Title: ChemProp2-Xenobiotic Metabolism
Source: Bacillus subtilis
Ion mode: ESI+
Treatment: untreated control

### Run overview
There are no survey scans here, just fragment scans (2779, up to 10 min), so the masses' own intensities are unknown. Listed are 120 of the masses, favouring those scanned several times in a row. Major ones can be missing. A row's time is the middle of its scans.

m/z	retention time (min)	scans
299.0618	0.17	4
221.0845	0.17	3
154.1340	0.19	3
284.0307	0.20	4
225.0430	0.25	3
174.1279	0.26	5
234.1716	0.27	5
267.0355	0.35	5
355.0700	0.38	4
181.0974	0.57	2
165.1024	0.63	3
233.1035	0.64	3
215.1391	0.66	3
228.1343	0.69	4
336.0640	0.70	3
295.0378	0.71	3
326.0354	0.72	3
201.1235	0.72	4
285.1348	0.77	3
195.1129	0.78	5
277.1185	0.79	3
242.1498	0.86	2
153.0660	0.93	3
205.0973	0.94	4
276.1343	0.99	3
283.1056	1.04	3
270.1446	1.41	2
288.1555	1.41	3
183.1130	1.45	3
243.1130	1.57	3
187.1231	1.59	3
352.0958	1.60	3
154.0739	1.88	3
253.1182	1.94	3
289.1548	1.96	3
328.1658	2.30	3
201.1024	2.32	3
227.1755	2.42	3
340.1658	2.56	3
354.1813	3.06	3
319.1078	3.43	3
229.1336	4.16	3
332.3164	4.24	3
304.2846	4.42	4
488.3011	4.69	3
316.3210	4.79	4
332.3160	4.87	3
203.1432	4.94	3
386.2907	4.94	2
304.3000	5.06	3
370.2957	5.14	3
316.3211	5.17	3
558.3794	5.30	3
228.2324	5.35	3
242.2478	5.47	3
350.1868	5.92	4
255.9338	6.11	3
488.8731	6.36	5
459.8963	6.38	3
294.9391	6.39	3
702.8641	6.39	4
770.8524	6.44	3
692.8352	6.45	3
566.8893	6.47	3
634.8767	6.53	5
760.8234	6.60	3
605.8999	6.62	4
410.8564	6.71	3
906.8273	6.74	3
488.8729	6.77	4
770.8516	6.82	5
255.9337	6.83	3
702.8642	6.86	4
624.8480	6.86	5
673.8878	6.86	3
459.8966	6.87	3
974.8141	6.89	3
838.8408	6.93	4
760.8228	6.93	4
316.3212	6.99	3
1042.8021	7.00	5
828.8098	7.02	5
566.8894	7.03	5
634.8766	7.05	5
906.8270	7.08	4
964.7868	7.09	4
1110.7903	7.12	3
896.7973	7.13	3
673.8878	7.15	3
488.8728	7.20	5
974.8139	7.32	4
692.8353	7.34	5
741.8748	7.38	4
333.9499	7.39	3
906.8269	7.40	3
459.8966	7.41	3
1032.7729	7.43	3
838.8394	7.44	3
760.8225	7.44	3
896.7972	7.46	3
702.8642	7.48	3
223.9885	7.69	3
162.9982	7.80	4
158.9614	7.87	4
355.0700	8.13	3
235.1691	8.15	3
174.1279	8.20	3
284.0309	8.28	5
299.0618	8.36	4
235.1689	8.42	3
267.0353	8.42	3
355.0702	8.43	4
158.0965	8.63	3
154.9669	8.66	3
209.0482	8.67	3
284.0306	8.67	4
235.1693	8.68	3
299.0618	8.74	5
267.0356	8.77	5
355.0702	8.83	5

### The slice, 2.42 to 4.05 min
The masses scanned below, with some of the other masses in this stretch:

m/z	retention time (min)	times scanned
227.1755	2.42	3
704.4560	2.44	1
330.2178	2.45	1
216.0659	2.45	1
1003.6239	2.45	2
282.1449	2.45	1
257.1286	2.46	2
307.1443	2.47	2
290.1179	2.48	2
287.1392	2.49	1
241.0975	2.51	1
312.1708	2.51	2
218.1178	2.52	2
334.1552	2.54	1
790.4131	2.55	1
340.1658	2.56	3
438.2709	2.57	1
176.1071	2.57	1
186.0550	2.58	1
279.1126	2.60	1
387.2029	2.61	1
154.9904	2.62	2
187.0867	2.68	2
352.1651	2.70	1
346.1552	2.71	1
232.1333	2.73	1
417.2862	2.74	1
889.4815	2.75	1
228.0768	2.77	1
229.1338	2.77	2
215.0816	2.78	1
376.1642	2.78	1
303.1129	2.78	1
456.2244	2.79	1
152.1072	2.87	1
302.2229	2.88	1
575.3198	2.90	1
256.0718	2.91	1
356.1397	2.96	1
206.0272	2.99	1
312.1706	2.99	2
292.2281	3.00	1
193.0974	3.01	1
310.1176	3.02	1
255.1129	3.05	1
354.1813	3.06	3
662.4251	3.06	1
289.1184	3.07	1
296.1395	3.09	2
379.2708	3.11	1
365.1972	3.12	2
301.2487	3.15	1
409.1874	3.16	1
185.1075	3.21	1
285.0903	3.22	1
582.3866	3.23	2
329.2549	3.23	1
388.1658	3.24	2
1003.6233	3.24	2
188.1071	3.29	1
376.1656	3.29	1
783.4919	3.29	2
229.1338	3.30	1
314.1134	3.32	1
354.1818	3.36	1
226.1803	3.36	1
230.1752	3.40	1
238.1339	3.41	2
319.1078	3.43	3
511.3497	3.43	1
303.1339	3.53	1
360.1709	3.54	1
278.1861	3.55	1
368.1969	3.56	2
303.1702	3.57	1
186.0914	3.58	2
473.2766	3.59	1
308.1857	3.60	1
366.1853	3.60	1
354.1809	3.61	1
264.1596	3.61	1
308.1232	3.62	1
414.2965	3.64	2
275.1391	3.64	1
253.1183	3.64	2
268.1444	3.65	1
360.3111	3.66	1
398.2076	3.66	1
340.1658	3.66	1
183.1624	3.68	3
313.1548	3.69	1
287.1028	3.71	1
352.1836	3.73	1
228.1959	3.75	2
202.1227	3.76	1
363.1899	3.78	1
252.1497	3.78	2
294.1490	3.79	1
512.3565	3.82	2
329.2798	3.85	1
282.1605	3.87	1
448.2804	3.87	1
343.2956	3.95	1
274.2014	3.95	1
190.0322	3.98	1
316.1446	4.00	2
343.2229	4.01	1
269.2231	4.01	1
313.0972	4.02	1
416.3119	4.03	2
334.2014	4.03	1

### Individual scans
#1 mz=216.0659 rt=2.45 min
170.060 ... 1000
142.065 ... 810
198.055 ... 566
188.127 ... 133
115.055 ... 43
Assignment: Likely formula C12H9NO3 ([M+H]+, ion C12H10NO3+).
Annotated peaks: 115.055 C9H7+; 142.065 C10H8N+ (C2H2O3 lost); 170.060 C11H8NO+ (CH2O2 lost); 198.055 C12H8NO2+ (H2O lost)

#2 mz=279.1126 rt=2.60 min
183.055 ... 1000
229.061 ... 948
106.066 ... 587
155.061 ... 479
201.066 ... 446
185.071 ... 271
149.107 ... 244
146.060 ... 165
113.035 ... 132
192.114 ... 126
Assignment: Likely formula C17H14N2O2 ([M+H]+, ion C17H15N2O2+). A better scan would help confirm this.
Annotated peaks: 106.066 C7H8N+; 113.035 C4H5N2O2+; 146.060 C9H8NO+; 155.061 C10H7N2+; 183.055 C11H7N2O+ (C6H8O lost); 185.071 C11H9N2O+ (C6H6O lost); 201.066 C11H9N2O2+ (C6H6 lost)

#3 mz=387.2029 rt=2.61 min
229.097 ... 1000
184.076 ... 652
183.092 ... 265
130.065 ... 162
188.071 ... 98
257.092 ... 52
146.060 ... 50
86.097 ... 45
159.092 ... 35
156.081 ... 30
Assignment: Formula only (level 4): C20H26N4O4, [M+H]+.
Annotated peaks: 86.097 C5H12N+; 130.065 C9H8N+; 146.060 C9H8NO+; 183.092 C12H11N2+; 184.076 C12H10NO+; 188.071 C11H10NO2+; 229.097 C13H13N2O2+; 257.092 C14H13N2O3+

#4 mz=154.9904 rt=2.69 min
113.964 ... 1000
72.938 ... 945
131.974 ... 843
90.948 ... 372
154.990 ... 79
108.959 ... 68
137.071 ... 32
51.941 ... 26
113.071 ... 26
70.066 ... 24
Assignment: Likely inorganic or metal-containing ion.

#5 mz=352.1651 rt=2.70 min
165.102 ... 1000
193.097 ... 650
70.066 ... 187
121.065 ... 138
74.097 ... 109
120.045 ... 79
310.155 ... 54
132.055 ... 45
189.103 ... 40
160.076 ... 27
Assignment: By mass alone: 165.102 C9H13N2O+, 121.065 C8H9O+. Ranked ion formulas (unconfirmed): C20H22N3O3+, score 0.12. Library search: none.

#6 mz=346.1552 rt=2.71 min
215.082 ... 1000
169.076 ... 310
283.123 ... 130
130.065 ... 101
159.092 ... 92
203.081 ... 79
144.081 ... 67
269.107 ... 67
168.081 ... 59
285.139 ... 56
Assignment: Tentatively O=C(O)C1Cc2c([nH]c3ccccc23)C(Cc2c[nH]c3ccccc23)N1 (C21H19N3O2, [M+H]+).
Annotated peaks: 130.065 C9H8N+; 144.081 C10H10N+; 159.092 C10H11N2+; 168.081 C12H10N+; 169.076 C11H9N2+; 203.081 C11H11N2O2+; 215.082 C12H11N2O2+; 269.107 C19H13N2+ (C2H7NO2 lost); 283.123 C20H15N2+ (CH5NO2 lost); 285.139 C20H17N2+ (CH3NO2 lost)
Structure candidates for C21H19N3O2 [M+H]+, most likely first: O=C(O)C1Cc2c([nH]c3ccccc23)C(Cc2c[nH]c3ccccc23)N1 (0.64); O=C(O)C1Cc2c([nH]c3ccccc23)C(Cc2cc3ccccc3[nH]2)N1 (0.04); other (0.32)

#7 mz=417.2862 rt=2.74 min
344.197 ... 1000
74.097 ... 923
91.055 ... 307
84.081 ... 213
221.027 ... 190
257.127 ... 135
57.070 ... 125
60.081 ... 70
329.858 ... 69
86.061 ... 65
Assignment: By mass alone: 91.055 C7H7+, 86.061 C4H8NO+, 84.081 C5H10N+. Possible markers: 91.055 (benzyl or tropylium), 84.081 (lysine or pipecolate immonium). Formula: undetermined. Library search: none.

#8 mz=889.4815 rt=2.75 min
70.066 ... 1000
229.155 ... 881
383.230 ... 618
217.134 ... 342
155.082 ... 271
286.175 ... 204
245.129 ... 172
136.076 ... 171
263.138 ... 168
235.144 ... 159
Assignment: Tentatively CCC(C)C(NC(=O)C1CCCN1C(=O)CNC(=O)C1CCCN1C(=O)C(Cc1ccccc1)NC(=O)C1CCCN1C(=O)C(Cc1ccc(O)cc1)NC(=O)C(N)C(C)C)C(=O)O or a related isomer (C46H64N8O10, [M+H]+).
Annotated peaks: 70.066 C4H8N+; 136.076 C8H10NO+; 155.082 C7H11N2O2+; 217.134 C13H17N2O+; 229.155 C11H21N2O3+; 235.144 C13H19N2O2+; 245.129 C14H17N2O2+; 263.138 C12H17N5O2+•; 286.175 C11H22N6O3+•
Structure candidates for C46H64N8O10 [M+H]+, most likely first: CCC(C)C(NC(=O)C1CCCN1C(=O)CNC(=O)C1CCCN1C(=O)C(Cc1ccccc1)NC(=O)C1CCCN1C(=O)C(Cc1ccc(O)cc1)NC(=O)C(N)C(C)C)C(=O)O (0.23); CCC(C)C(NC(=O)C1CCCN1C(=O)CNC(=O)C1CCCN1C(=O)C(Cc1ccccc1)NC(=O)C1CCCN1C(=O)C(NC(=O)C(N)Cc1ccc(O)cc1)C(C)C)C(=O)O (in silico) (0.03); other (0.74)

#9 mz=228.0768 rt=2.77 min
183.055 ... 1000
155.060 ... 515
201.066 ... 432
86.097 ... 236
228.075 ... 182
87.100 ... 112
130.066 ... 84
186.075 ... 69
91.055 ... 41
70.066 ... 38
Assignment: Likely formula C12H9N3O2 ([M+H]+, ion C12H10N3O2+).
Annotated peaks: 91.055 C7H7+; 130.066 C9H8N+ (C3H2N2O2 lost); 155.060 C10H7N2+ (C2H3NO2 lost); 183.055 C11H7N2O+ (CH3NO lost); 201.066 C11H9N2O2+ (HCN lost); 228.075 precursor
Structure candidates for C12H9N3O2 [M+H]+, most likely first: 3-amino-4-(1H-indol-3-yl)-1H-pyrrole-2,5-dione, NC1=C(c2c[nH]c3ccccc23)C(=O)NC1=O (0.19); 1-oxo-2,9-dihydropyrido[3,4-b]indole-3-carboxamide, NC(=O)c1cc2c([nH]c3ccccc32)c(=O)[nH]1 (0.13); NC(=O)c1nccc2c1[nH]c1ccc(O)cc12 (in silico) (0.04); NC(=O)c1nccc2c1[nH]c1c(O)cccc12 (in silico) (0.04); other (0.60)

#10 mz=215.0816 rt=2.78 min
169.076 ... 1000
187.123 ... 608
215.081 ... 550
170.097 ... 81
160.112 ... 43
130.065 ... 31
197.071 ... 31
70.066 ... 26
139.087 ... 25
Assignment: Likely formula C12H10N2O2 ([M+H]+, ion C12H11N2O2+).
Annotated peaks: 169.076 C11H9N2+ (CH2O2 lost); 215.081 precursor
Structure candidates for C12H10N2O2 [M+H]+, most likely first: 4,9-dihydro-3H-pyrido[3,4-b]indole-3-carboxylic acid, O=C(O)C1Cc2c([nH]c3ccccc23)C=N1 (0.45); cyanomethyl 2-(1H-indol-3-yl)acetate, N#CCOC(=O)Cc1c[nH]c2ccccc12 (0.03); other (0.52)

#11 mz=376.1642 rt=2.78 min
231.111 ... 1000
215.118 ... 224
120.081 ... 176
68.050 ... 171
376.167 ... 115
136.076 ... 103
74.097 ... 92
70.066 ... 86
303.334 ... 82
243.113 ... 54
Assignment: Best ion formula, uncertain: C20H23N3NaO3+. This ion alone may not settle the call.
Annotated peaks: 68.050 C4H6N+; 70.066 C4H8N+; 74.097 C4H12N+; 120.081 C8H10N+; 136.076 C8H10NO+; 215.118 C13H15N2O+; 231.111 C11H16N2NaO2+; 243.113 C14H15N2O2+; 376.167 precursor

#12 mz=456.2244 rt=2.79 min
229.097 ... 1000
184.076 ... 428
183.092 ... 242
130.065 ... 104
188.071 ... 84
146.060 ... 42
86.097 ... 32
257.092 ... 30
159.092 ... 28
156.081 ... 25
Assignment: By mass alone: 130.065 C9H8N+. Formula: undetermined. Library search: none.

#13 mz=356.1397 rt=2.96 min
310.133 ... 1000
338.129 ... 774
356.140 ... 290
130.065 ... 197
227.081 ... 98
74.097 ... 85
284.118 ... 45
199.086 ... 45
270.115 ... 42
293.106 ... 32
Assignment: Likely formula C22H17N3O2 ([M+H]+, ion C22H18N3O2+).

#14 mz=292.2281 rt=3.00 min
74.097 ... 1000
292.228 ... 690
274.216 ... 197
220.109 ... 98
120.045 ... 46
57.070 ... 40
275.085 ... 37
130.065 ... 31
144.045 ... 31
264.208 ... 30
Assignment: The ion is C18H30NO2+.
Annotated peaks: 74.097 C4H12N+; 120.045 C7H6NO+; 292.228 precursor

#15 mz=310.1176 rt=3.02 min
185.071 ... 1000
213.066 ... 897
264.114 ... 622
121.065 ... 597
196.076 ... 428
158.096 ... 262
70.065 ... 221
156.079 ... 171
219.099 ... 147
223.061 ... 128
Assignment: Likely formula C17H15N3O3 ([M+H]+, ion C17H16N3O3+).
Annotated peaks: 70.065 C4H8N+; 121.065 C8H9O+; 158.096 C11H12N+; 185.071 C11H9N2O+; 196.076 C13H10NO+; 213.066 C12H9N2O2+ (C5H7NO lost); 264.114 C16H14N3O+ (CH2O2 lost)
Structure candidates for C17H15N3O3 [M+H]+, most likely first: O=C(O)C1CCCN1C(=O)c1cc2c(cn1)[nH]c1ccccc12 (0.41); other (0.59)

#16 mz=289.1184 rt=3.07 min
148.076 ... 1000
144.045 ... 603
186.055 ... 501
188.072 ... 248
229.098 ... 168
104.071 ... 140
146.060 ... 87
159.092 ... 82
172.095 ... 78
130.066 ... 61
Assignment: Likely formula C15H16N2O4 ([M+H]+, ion C15H17N2O4+).
Annotated peaks: 104.071 C4H10NO2+; 130.066 C9H8N+; 144.045 C9H6NO+; 146.060 C9H8NO+; 148.076 C9H10NO+; 159.092 C10H11N2+; 186.055 C11H8NO2+; 188.072 C11H10NO2+; 229.098 C13H13N2O2+ (C2H4O2 lost)

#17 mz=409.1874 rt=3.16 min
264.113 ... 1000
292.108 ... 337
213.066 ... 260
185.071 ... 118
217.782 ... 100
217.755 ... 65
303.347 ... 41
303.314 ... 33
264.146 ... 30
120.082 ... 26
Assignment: Likely formula C22H24N4O4 ([M+H]+, ion C22H25N4O4+).
Annotated peaks: 185.071 C11H9N2O+; 213.066 C12H9N2O2+; 264.113 C16H14N3O+; 292.108 C17H14N3O2+

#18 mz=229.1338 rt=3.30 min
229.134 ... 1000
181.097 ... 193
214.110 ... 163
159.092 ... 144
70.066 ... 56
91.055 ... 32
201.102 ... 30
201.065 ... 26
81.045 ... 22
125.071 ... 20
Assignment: The ion is C14H17N2O+.
Annotated peaks: 70.066 C4H8N+; 81.045 C4H5N2+; 91.055 C7H7+; 125.071 C6H9N2O+; 159.092 C10H11N2+ (C4H6O lost); 201.102 C12H13N2O+ (C2H4 lost); 214.110 C13H14N2O+•; 229.134 precursor

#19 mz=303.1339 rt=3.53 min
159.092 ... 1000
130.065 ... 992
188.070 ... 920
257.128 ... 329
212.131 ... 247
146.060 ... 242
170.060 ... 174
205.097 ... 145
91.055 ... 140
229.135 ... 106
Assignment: Tentatively 3-(1H-indol-3-yl)-2-(5-oxopentanoylamino)propanoic acid, O=CCCCC(=O)NC(Cc1c[nH]c2ccccc12)C(=O)O or a related isomer (C16H18N2O4, [M+H]+).
Annotated peaks: 91.055 C7H7+; 130.065 C9H8N+; 146.060 C9H8NO+; 159.092 C10H11N2+; 170.060 C11H8NO+; 188.070 C11H10NO2+; 205.097 C11H13N2O2+ (C5H6O2 lost); 212.131 C14H16N2+•; 257.128 C15H17N2O2+ (CH2O2 lost)

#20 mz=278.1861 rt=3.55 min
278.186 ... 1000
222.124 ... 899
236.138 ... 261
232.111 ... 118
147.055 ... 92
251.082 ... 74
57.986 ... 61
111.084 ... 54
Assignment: Precursor loses C4H8 to 222.124. Ranked ion formulas (unconfirmed): C15H24N3O2+, score 0.12. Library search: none.

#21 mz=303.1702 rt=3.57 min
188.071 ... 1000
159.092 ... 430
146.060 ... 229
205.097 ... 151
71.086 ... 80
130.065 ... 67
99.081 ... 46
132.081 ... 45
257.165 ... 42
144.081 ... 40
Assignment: Likely formula C17H22N2O3 ([M+H]+, ion C17H23N2O3+).
Annotated peaks: 71.086 C5H11+; 99.081 C6H11O+; 130.065 C9H8N+; 132.081 C9H10N+; 144.081 C10H10N+; 146.060 C9H8NO+; 159.092 C10H11N2+; 188.071 C11H10NO2+; 205.097 C11H13N2O2+ (C6H10O lost); 257.165 C16H21N2O+ (CH2O2 lost)
Structure candidates for C17H22N2O3 [M+H]+, most likely first: 2-(hexanoylamino)-3-(1H-indol-3-yl)propanoic acid, CCCCCC(=O)NC(Cc1c[nH]c2ccccc12)C(=O)O (in silico) (0.09); 3-(1H-indol-3-yl)-2-(3-methylpentanoylamino)propanoic acid, CCC(C)CC(=O)NC(Cc1c[nH]c2ccccc12)C(=O)O (0.08); CC(C)C(C)C(=O)NC(Cc1c[nH]c2ccccc12)C(=O)O (0.07); other (0.76)

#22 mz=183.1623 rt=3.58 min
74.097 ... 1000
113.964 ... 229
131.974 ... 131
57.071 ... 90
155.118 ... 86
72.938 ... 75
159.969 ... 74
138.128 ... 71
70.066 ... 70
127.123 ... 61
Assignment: By mass alone: 138.128 C9H16N+, 127.123 C7H15N2+, 74.097 C4H12N+. Formula: undetermined. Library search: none.

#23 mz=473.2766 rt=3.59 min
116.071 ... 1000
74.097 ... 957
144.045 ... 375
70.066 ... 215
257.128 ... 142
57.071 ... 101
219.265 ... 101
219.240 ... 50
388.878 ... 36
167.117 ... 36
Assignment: By mass alone: 116.071 C5H10NO2+, 74.097 C4H12N+, 70.066 C4H8N+. Possible markers: 70.066 (proline immonium). Formula: undetermined. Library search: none.

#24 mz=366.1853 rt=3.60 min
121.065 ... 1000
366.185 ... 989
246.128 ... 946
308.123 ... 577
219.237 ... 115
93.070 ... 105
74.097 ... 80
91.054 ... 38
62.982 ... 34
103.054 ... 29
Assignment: Best ion formula, uncertain: C26H24NO+.
Annotated peaks: 74.097 C4H12N+; 93.070 C7H9+; 121.065 C8H9O+; 246.128 C18H16N+; 366.185 precursor

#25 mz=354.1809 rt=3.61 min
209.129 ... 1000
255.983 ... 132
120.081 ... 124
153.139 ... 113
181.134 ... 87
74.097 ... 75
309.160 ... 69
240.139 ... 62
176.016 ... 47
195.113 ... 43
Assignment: Best ion formula, uncertain: C20H24N3O3+.
Annotated peaks: 74.097 C4H12N+; 120.081 C8H10N+; 153.139 C9H17N2+; 181.134 C10H17N2O+; 195.113 C10H15N2O2+; 209.129 C11H17N2O2+; 240.139 C16H18NO+; 309.160 C19H21N2O2+ (CH3NO lost)

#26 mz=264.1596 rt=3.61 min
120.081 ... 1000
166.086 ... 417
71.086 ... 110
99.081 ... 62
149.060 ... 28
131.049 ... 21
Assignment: Likely formula C15H21NO3 ([M+H]+, ion C15H22NO3+).
Annotated peaks: 71.086 C5H11+; 99.081 C6H11O+; 120.081 C8H10N+; 166.086 C9H12NO2+ (C6H10O lost)
Structure candidates for C15H21NO3 [M+H]+, most likely first: Phe-C6:0, CCCCCC(=O)NC(Cc1ccccc1)C(=O)O (0.10); 2-(4-methylpentanoylamino)-3-phenylpropanoic acid, CC(C)CCC(=O)NC(Cc1ccccc1)C(=O)O (0.07); other (0.83)

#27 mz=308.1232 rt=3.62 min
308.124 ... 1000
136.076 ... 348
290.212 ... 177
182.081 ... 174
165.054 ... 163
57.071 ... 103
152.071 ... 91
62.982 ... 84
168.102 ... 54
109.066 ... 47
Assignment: Elutes with scan 26, and the two masses fit one molecule, C15H21NO3, as [M+H]+ there and [M+2Na-H]+ here. From this scan alone: By mass alone: 152.071 C8H10NO2+, 136.076 C8H10NO+. Possible markers: 136.076 (tyrosine immonium). Formula: undetermined. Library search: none.

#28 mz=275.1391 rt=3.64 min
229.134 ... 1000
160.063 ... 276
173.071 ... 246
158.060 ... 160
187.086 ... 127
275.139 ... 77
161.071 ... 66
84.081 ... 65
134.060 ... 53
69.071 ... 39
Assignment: Probably not a sample metabolite as such: calcium adduct ion, CaC9H23N4O3+.

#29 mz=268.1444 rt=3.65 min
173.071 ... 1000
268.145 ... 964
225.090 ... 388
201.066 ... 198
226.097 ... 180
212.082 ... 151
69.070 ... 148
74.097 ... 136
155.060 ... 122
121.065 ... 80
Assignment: Likely formula C16H17N3O ([M+H]+, ion C16H18N3O+).
Annotated peaks: 69.070 C5H9+; 74.097 C4H12N+; 121.065 C8H9O+; 155.060 C10H7N2+; 173.071 C10H9N2O+ (C6H9N lost); 212.082 C12H10N3O+ (C4H8 lost); 225.090 C13H11N3O+•; 226.097 C13H12N3O+ (C3H6 lost); 268.145 precursor
Structure candidates for C16H17N3O [M+H]+, most likely first: Aloisine a, CCCCc1c(-c2ccc(O)cc2)[nH]c2nccnc12 (0.41); other (0.59)

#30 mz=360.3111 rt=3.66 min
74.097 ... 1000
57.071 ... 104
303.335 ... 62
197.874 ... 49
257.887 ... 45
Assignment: Best ion formula, uncertain: C20H42NO4+.
Annotated peaks: 57.071 C4H9+; 74.097 C4H12N+

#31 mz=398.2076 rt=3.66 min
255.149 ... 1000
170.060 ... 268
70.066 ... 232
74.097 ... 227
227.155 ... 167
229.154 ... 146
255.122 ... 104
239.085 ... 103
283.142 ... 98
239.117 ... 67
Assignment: Formula only (level 4): C22H27N3O4, [M+H]+.
Annotated peaks: 70.066 C4H8N+; 74.097 C4H12N+; 170.060 C11H8NO+; 227.155 C15H19N2+; 239.117 C15H15N2O+; 255.122 C11H17N3O4+•; 255.149 C16H19N2O+

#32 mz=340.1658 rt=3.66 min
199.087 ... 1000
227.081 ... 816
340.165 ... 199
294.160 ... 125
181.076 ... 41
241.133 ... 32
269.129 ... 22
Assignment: Tentatively Cc1nc(C(=O)NC(CC(C)C)C(=O)O)cc2c1[nH]c1ccccc12 or a related isomer (C19H21N3O3, [M+H]+).
Annotated peaks: 181.076 C12H9N2+; 199.087 C12H11N2O+; 227.081 C13H11N2O2+; 294.160 C18H20N3O+ (CH2O2 lost); 340.165 precursor

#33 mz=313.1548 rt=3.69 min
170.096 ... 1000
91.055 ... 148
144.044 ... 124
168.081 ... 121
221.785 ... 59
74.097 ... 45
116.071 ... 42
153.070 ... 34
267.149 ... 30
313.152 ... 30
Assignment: Likely formula C18H20N2O3 ([M+H]+, ion C18H21N2O3+). Likely class: Carboxylic acids and derivatives.
Annotated peaks: 74.097 C4H12N+; 91.055 C7H7+; 116.071 C5H10NO2+; 144.044 C9H6NO+; 168.081 C12H10N+; 170.096 C12H12N+; 313.152 precursor

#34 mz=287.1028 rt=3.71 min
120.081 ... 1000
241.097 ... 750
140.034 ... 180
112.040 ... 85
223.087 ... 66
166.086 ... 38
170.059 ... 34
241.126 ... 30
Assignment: Tentatively O=C(NC(Cc1ccccc1)C(=O)O)c1ncccc1O (C15H14N2O4, [M+H]+).
Annotated peaks: 112.040 C5H6NO2+; 120.081 C8H10N+; 140.034 C6H6NO3+; 223.087 C14H11N2O+ (CH2O2 + H2O lost); 241.097 C14H13N2O2+ (CH2O2 lost)
Structure candidates for C15H14N2O4 [M+H]+, most likely first: O=C(NC(Cc1ccccc1)C(=O)O)c1ncccc1O (0.69); other (0.31)

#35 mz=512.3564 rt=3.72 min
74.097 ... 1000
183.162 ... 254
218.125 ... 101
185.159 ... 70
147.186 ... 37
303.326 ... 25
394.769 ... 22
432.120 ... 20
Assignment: By mass alone: 74.097 C4H12N+. Ranked ion formulas (unconfirmed): C26H51NNaO7+, score 0.08. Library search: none.

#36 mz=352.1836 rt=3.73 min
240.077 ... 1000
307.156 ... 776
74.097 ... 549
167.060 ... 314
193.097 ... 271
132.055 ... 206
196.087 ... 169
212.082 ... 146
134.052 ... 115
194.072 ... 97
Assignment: Formula: undetermined. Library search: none.

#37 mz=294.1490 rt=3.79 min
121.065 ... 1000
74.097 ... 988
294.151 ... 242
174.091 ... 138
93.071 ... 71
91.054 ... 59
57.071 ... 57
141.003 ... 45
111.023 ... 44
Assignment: The ion is C19H20NO2+.
Annotated peaks: 57.071 C4H9+; 74.097 C4H12N+; 91.054 C7H7+; 93.071 C7H9+; 121.065 C8H9O+; 174.091 C11H12NO+; 294.151 precursor

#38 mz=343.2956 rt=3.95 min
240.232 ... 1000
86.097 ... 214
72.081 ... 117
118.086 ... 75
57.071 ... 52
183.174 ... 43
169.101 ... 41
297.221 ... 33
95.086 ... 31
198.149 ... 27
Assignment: Level 3: C19H38N2O3 | [M+H]+ | Lauramidopropyl betaine or isomer | CCCCCCCCCCCC(=O)NCCC[N+](C)(C)CC(=O)[O-] Branching and double-bond position are not determined by this spectrum.
Annotated peaks: 57.071 C4H9+; 95.086 C7H11+; 183.174 C12H23O+; 240.232 C15H30NO+

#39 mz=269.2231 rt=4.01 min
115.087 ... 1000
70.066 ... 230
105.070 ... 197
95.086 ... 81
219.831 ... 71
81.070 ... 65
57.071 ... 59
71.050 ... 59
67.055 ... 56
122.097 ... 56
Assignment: Best ion formula, uncertain: C15H29N2O2+.
Annotated peaks: 57.071 C4H9+; 67.055 C5H7+; 70.066 C4H8N+; 71.050 C4H7O+; 81.070 C6H9+; 95.086 C7H11+; 105.070 C8H9+; 115.087 C5H11N2O+; 122.097 C8H12N+

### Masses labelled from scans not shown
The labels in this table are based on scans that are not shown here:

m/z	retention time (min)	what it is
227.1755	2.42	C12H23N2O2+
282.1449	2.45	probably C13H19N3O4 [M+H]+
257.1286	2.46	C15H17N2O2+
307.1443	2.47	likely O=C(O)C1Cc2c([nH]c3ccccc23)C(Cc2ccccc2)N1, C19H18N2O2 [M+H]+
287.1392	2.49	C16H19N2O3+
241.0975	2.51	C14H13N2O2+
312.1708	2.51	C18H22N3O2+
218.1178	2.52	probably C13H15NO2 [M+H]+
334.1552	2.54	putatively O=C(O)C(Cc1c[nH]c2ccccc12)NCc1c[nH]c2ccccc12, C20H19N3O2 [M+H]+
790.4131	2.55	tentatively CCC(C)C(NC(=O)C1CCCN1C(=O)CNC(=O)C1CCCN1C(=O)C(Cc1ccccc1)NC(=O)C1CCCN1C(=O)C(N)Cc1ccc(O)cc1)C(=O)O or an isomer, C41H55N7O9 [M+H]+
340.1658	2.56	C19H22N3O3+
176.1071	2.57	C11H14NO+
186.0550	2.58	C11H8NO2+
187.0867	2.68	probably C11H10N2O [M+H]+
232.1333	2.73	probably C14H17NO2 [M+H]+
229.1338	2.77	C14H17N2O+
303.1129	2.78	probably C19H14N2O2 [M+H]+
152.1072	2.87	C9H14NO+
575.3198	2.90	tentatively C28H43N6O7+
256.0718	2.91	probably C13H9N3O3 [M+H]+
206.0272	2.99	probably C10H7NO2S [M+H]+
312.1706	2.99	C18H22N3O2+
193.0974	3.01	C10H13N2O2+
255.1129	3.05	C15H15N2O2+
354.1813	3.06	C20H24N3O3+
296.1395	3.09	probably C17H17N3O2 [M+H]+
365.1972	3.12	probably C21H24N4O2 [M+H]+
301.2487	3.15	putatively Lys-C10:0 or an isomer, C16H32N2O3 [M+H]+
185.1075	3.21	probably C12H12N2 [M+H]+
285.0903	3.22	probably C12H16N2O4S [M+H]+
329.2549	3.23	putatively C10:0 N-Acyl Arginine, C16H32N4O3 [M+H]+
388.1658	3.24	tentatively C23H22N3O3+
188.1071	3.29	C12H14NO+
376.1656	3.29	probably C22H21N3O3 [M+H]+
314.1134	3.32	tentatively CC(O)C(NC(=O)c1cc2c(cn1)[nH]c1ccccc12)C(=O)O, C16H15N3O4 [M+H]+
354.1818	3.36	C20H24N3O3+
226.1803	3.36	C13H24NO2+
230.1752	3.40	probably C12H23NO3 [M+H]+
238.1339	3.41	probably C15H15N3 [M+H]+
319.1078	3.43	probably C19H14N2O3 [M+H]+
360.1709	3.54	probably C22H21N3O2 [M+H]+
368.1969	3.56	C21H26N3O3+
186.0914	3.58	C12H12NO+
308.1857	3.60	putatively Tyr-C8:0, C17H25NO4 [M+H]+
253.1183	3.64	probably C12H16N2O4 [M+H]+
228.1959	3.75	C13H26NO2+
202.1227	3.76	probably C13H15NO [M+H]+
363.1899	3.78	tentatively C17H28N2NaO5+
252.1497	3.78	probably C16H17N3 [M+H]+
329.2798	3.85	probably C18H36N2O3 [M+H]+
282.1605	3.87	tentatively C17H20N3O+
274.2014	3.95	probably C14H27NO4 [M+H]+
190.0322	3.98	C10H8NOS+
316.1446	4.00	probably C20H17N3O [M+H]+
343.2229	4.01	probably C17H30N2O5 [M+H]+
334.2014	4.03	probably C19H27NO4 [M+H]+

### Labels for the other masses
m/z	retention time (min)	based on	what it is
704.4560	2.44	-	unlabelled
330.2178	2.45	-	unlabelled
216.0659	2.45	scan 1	probably C12H9NO3 [M+H]+
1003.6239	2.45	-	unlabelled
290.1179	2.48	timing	probably [M+H-NH3]+ of the molecule that gives 307.1443 (likely O=C(O)C1Cc2c([nH]c3ccccc23)C(Cc2ccccc2)N1)
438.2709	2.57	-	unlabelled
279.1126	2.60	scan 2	probably C17H14N2O2 [M+H]+
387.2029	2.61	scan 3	probably C20H26N4O4 [M+H]+
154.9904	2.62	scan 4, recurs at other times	probably an inorganic or metal-containing ion (perhaps background, or a peak's tail)
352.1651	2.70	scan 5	unlabelled
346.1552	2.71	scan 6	tentatively O=C(O)C1Cc2c([nH]c3ccccc23)C(Cc2c[nH]c3ccccc23)N1, C21H19N3O2 [M+H]+
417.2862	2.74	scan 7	unlabelled
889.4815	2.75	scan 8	tentatively CCC(C)C(NC(=O)C1CCCN1C(=O)CNC(=O)C1CCCN1C(=O)C(Cc1ccccc1)NC(=O)C1CCCN1C(=O)C(Cc1ccc(O)cc1)NC(=O)C(N)C(C)C)C(=O)O or an isomer, C46H64N8O10 [M+H]+
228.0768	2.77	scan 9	probably C12H9N3O2 [M+H]+
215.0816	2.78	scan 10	probably C12H10N2O2 [M+H]+
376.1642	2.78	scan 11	tentatively C20H23N3NaO3+
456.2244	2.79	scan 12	unlabelled
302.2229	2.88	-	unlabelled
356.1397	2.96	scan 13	probably C22H17N3O2 [M+H]+
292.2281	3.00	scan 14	C18H30NO2+
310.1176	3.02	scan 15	probably C17H15N3O3 [M+H]+
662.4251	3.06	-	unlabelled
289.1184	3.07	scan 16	probably C15H16N2O4 [M+H]+
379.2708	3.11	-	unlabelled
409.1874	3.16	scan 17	probably C22H24N4O4 [M+H]+
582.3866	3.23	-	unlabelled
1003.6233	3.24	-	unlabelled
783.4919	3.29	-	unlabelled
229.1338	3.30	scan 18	C14H17N2O+
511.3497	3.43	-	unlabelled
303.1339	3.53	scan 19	tentatively 3-(1H-indol-3-yl)-2-(5-oxopentanoylamino)propanoic acid or an isomer, C16H18N2O4 [M+H]+
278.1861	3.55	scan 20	unlabelled
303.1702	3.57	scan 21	probably C17H22N2O3 [M+H]+
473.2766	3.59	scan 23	unlabelled
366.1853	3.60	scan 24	tentatively C26H24NO+
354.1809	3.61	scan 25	tentatively C20H24N3O3+
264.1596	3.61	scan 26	probably C15H21NO3 [M+H]+
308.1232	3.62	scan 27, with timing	probably [M+2Na-H]+ of the molecule that gives 264.1596 (C15H21NO3)
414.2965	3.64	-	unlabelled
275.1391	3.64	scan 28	probably a calcium adduct ion
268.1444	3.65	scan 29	probably C16H17N3O [M+H]+
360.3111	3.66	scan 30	tentatively C20H42NO4+
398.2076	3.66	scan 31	probably C22H27N3O4 [M+H]+
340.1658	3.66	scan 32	tentatively Cc1nc(C(=O)NC(CC(C)C)C(=O)O)cc2c1[nH]c1ccccc12 or an isomer, C19H21N3O3 [M+H]+
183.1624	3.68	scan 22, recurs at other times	unlabelled (perhaps background, or a peak's tail)
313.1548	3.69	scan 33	probably C18H20N2O3 [M+H]+
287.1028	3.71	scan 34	tentatively O=C(NC(Cc1ccccc1)C(=O)O)c1ncccc1O, C15H14N2O4 [M+H]+
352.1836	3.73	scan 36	unlabelled
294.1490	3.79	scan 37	C19H20NO2+
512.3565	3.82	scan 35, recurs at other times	unlabelled (perhaps background, or a peak's tail)
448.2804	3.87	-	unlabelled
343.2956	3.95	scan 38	tentatively Lauramidopropyl betaine or an isomer, C19H38N2O3 [M+H]+, usually a lab contaminant
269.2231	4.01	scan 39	tentatively C15H29N2O2+
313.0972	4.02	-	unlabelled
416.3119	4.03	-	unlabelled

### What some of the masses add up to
- At 2.47 min, 2 masses probably come from one molecule, likely O=C(O)C1Cc2c([nH]c3ccccc23)C(Cc2ccccc2)N1 (C19H18N2O2): 307.1443 [M+H]+ and 290.1179 [M+H-NH3]+.
- At 3.61 min, 2 masses probably come from one molecule, C15H21NO3: 264.1596 [M+H]+ and 308.1232 [M+2Na-H]+.